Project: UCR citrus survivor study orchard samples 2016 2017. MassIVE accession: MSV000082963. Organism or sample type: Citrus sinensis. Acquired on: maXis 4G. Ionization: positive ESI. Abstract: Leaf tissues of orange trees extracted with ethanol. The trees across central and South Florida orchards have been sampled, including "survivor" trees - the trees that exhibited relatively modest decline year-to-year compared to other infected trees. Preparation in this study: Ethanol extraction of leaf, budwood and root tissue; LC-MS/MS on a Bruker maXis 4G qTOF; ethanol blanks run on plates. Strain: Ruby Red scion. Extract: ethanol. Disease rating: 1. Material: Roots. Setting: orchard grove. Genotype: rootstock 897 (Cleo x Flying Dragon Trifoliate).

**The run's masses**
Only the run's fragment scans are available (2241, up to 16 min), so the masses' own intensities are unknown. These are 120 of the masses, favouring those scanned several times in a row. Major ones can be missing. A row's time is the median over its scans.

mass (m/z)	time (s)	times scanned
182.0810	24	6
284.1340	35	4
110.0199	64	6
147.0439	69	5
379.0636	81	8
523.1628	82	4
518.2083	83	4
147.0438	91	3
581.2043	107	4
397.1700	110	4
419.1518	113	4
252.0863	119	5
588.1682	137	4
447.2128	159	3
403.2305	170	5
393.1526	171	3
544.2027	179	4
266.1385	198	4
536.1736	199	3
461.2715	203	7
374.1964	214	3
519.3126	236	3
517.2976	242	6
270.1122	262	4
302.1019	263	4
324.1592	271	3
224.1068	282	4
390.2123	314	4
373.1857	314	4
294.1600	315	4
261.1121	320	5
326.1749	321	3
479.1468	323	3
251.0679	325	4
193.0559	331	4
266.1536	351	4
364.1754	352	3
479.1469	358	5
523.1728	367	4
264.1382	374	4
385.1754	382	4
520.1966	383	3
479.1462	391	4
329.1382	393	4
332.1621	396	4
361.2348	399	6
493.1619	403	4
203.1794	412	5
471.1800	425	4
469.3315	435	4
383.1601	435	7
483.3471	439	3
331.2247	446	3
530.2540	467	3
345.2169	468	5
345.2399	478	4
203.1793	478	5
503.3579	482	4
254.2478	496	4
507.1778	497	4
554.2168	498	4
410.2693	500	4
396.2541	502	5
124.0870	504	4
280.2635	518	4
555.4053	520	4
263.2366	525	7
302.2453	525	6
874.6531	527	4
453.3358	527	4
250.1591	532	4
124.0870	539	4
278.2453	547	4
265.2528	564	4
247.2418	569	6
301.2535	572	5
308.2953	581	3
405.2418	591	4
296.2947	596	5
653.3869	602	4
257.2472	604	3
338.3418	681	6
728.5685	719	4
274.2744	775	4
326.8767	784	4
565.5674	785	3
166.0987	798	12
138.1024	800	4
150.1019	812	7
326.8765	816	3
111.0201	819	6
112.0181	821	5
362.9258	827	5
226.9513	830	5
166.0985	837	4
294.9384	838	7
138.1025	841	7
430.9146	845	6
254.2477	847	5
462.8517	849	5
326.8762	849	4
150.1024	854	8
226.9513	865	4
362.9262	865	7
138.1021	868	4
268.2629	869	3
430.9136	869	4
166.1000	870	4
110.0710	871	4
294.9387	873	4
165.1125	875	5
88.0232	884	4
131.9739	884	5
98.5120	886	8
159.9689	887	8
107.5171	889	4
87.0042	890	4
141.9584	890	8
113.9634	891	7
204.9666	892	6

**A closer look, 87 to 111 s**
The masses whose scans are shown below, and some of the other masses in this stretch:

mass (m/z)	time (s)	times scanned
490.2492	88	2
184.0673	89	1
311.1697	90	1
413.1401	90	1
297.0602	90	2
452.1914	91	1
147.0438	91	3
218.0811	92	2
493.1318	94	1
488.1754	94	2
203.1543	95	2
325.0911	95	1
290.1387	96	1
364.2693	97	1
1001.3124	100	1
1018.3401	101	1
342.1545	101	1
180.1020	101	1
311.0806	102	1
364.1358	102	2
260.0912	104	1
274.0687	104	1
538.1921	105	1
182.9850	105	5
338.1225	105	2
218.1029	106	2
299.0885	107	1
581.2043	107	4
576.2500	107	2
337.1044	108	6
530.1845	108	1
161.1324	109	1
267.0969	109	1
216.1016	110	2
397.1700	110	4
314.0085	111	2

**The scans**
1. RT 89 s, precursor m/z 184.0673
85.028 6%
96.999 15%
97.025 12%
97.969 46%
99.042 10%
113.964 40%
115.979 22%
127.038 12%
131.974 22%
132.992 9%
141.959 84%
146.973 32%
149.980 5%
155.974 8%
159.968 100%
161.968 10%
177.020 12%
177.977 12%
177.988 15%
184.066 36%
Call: Fragments with one fitting formula: 85.028 C4H5O2+.

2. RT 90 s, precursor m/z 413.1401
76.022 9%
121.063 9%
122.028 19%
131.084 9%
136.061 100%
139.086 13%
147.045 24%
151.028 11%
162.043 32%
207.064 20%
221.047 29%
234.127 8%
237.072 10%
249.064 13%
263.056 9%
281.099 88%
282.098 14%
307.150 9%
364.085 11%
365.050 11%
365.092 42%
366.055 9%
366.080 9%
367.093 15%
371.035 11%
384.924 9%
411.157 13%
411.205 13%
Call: Tentatively N6-Threonylcarbamoyladenosine, CC(O)C(NC(=O)Nc1ncnc2c1ncn2C1OC(CO)C(O)C1O)C(=O)O (C15H20N6O8, [M+H]+). (p = 0.69). Likely class: Purine nucleosides. This scan alone may not settle the call.
Peak formulas, by exact mass: 307.150 C13H19N6O3+; 282.098 C14H12N5O2+; 281.099 C10H13N6O4+; 249.064 C13H7N5O+•; 207.064 C9H9N3O3+•; 162.043 C8H6N2O2+•; 147.045 C9H7O2+; 139.086 C7H11N2O+; 136.061 C5H6N5+
Possible structures for C15H20N6O8 [M+H]+ (probability): N6-Threonylcarbamoyladenosine, CC(O)C(NC(=O)Nc1ncnc2c1ncn2C1OC(CO)C(O)C1O)C(=O)O (69%); CC(O)C(N)C(=O)OC(=O)Nc1ncnc2c1ncn2C1OC(CO)C(O)C1O (3%); not listed (28%)

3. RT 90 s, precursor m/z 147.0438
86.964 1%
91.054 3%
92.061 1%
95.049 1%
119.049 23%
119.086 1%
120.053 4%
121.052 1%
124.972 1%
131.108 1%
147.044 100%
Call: Ion formula C9H7O2+; adduct and structure open. This scan alone may not settle the call. (p = 0.98).
Peak formulas, by exact mass: 147.044 C9H7O2+ precursor; 119.049 C8H7O+ (CO lost); 91.054 C7H7+ (C2O2 lost)

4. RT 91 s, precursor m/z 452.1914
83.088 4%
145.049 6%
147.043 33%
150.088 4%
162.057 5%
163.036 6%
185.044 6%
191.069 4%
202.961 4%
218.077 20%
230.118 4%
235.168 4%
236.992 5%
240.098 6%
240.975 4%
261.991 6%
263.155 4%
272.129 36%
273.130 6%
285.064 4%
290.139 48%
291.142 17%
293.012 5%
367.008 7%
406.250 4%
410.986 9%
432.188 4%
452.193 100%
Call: Ion C22H30NO9+, likely [M+H]+ of C22H29NO9; structure open.

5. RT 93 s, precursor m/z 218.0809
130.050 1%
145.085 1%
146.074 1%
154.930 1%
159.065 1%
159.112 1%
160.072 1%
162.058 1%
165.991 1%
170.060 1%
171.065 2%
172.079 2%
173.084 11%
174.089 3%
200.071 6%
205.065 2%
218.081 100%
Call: Ion formula C12H12NO3+; adduct and structure open. This scan alone may not settle the call.

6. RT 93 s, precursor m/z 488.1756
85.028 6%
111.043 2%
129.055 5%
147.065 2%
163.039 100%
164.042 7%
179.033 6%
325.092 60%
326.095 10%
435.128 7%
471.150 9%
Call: [M+NH4]+ of C21H26O12; a weak lead is CC1OC(OCC2OC(Oc3ccc4ccc(=O)oc4c3)C(O)C(O)C2O)C(O)C(O)C1O or something close to it. (p = 0.52).
Peak formulas, by exact mass: 471.150 C21H27O12+ (NH3 lost); 435.128 C21H23O10+ (2 H2O + NH3 lost); 179.033 C9H7O4+; 163.039 C9H7O3+; 129.055 C6H9O3+; 85.028 C4H5O2+

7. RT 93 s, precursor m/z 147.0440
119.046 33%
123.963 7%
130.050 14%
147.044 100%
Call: Tentative composition C9H7O2+.

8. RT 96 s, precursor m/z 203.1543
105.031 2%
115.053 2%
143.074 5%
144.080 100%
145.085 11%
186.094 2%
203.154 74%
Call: Ion formula C13H19N2+; adduct and structure open. (p = 0.97). Likely class: Indoles and derivatives. This scan alone may not settle the call.
Peak formulas, by exact mass: 203.154 C13H19N2+ precursor; 144.080 C10H10N+ (C3H9N lost)

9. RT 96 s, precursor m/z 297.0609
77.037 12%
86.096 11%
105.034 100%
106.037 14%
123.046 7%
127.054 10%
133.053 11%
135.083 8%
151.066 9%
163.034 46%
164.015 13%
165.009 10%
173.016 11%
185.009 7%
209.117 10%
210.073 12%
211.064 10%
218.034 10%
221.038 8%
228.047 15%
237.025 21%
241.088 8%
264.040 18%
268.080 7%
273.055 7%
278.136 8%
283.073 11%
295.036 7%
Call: Fragments with one fitting formula: 86.096 C5H12N+.

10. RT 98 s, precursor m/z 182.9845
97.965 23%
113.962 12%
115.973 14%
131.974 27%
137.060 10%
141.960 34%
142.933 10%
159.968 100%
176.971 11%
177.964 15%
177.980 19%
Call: Likely inorganic or metal-containing ion. (p = 0.80)

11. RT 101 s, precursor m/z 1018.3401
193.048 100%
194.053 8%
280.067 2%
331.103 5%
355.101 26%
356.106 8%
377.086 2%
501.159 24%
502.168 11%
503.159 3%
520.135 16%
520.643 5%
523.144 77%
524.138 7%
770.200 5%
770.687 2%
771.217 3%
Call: [2M+NH4]+ of C22H28O13; a weak lead is COc1cc2ccc(=O)oc2cc1OC1OC(COC2OC(C)C(O)C(O)C2O)C(O)C(O)C1O or something close to it. This ion alone may not settle the call. (p = 0.53).
Peak formulas, by exact mass: 502.168 C22H30O13+•; 501.159 C22H29O13+; 355.101 C16H19O9+; 331.103 C14H19O9+; 193.048 C10H9O4+

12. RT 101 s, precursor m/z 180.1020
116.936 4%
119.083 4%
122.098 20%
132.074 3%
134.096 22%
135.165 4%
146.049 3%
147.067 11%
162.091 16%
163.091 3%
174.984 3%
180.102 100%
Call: Precursor loses H2O to 162.091, CH2O2 to 134.096. Fragments with one fitting formula: 134.096 C9H12N+.

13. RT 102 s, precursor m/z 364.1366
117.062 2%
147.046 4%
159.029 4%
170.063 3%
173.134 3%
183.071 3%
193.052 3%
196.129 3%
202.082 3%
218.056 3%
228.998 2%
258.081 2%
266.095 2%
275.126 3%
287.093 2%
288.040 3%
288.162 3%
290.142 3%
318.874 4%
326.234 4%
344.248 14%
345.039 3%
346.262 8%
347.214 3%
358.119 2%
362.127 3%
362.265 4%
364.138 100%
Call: Ion formula C16H23NNaO7+; adduct and structure open. This ion alone may not settle the call.

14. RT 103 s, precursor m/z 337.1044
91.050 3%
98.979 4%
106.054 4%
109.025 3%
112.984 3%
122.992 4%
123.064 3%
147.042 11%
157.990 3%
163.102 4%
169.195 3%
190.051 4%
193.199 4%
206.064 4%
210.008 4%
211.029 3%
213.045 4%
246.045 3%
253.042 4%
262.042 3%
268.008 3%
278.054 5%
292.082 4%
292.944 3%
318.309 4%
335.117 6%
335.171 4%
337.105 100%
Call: Tentative composition C18H18NaO5+.

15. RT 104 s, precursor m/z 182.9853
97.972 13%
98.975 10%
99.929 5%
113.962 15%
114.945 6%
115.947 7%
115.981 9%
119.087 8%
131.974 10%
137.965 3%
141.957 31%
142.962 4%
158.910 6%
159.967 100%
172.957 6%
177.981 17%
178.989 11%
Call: Likely inorganic or metal-containing ion. (p = 0.80)

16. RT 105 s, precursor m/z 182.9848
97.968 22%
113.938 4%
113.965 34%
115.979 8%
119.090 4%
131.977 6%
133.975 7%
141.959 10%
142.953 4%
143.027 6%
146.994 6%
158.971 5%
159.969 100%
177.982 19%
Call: Likely inorganic or metal-containing ion. (p = 0.80)

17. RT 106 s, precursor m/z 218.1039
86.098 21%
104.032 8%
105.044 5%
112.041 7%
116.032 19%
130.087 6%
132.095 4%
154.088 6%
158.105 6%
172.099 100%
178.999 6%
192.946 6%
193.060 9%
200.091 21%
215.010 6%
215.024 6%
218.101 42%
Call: Precursor loses CH2O2 to 172.099. Fragments with one fitting formula: 105.044 C6H5N2+.

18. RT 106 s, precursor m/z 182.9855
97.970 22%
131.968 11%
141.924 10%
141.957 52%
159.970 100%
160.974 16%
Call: Reads as iron adduct ion (FeC5H7N2O2+). (p = 0.70)

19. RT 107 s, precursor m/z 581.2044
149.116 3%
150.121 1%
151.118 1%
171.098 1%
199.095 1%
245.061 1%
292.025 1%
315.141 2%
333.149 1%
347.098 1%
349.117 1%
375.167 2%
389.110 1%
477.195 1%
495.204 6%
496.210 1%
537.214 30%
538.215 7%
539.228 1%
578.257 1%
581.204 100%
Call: Precursor loses CO2 to 537.214, C3H2O3 to 495.204.

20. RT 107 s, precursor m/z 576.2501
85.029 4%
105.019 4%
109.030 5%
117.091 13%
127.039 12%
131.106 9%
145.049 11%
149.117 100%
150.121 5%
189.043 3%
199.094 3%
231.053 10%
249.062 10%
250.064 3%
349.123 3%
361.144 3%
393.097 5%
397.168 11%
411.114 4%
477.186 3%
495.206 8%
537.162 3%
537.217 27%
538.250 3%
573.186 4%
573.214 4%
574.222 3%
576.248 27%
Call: Fragments with one fitting formula: 149.117 C7H17O3+, 145.049 C6H9O4+, 117.091 C6H13O2+.

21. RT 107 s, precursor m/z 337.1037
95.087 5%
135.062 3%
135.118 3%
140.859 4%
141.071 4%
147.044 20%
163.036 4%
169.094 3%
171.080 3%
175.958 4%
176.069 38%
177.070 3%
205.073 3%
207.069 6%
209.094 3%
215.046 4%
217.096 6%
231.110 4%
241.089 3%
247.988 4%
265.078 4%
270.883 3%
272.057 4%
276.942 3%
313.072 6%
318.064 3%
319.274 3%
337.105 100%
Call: Tentative composition C18H18NaO5+. This scan alone may not settle the call.

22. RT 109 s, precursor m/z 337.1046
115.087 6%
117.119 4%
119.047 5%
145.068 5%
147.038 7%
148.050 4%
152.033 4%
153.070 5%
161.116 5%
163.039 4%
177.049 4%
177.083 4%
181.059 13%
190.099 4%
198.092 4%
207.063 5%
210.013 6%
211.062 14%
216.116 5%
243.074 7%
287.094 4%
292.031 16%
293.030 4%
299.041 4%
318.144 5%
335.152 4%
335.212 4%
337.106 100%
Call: Tentative composition C18H18NaO5+. This scan alone may not settle the call.

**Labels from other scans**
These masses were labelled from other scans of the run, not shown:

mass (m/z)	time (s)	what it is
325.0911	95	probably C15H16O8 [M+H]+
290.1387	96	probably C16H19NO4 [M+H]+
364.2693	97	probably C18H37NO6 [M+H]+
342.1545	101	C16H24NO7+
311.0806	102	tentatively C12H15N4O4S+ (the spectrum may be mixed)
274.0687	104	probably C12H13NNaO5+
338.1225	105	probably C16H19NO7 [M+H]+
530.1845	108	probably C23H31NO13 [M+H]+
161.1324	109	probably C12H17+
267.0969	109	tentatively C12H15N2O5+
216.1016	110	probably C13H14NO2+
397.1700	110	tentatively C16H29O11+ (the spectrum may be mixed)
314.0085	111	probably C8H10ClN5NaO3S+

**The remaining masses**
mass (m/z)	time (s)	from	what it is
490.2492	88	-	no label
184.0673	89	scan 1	no label
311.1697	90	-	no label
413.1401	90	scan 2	tentatively N6-Threonylcarbamoyladenosine, C15H20N6O8 [M+H]+
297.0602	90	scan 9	no label
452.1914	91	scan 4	probably C22H29NO9 [M+H]+
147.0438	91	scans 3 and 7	probably C9H7O2+
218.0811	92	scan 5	probably C12H12NO3+
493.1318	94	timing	probably [M+Na]+ of the molecule that gives 488.1754 (C21H26O12)
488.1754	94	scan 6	tentatively CC1OC(OCC2OC(Oc3ccc4ccc(=O)oc4c3)C(O)C(O)C2O)C(O)C(O)C1O or an isomer, C21H26O12 [M+NH4]+
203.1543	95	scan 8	probably C13H19N2+
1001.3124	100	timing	probably [2M+H]+ of the molecule that gives 1018.3401 (C22H28O13)
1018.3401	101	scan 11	tentatively COc1cc2ccc(=O)oc2cc1OC1OC(COC2OC(C)C(O)C(O)C2O)C(O)C(O)C1O or an isomer, C22H28O13 [2M+NH4]+
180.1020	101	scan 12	no label
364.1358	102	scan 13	probably C16H23NNaO7+
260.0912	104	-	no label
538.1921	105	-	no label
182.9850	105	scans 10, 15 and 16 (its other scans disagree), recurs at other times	probably an inorganic or metal-containing ion (perhaps background, or a peak's tail)
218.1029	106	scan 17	no label
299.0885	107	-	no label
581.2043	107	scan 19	no label
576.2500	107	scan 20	no label
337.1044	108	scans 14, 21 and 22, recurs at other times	tentatively C18H18NaO5+ (perhaps background, or a peak's tail)

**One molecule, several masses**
- At 94 s, 2 masses probably come from one molecule, tentatively CC1OC(OCC2OC(Oc3ccc4ccc(=O)oc4c3)C(O)C(O)C2O)C(O)C(O)C1O or an isomer (C21H26O12): 488.1754 [M+NH4]+ and 493.1318 [M+Na]+.
- At 101 s, 2 masses probably come from one molecule, tentatively COc1cc2ccc(=O)oc2cc1OC1OC(COC2OC(C)C(O)C(O)C2O)C(O)C(O)C1O or an isomer (C22H28O13): 1018.3401 [2M+NH4]+ and 1001.3124 [2M+H]+.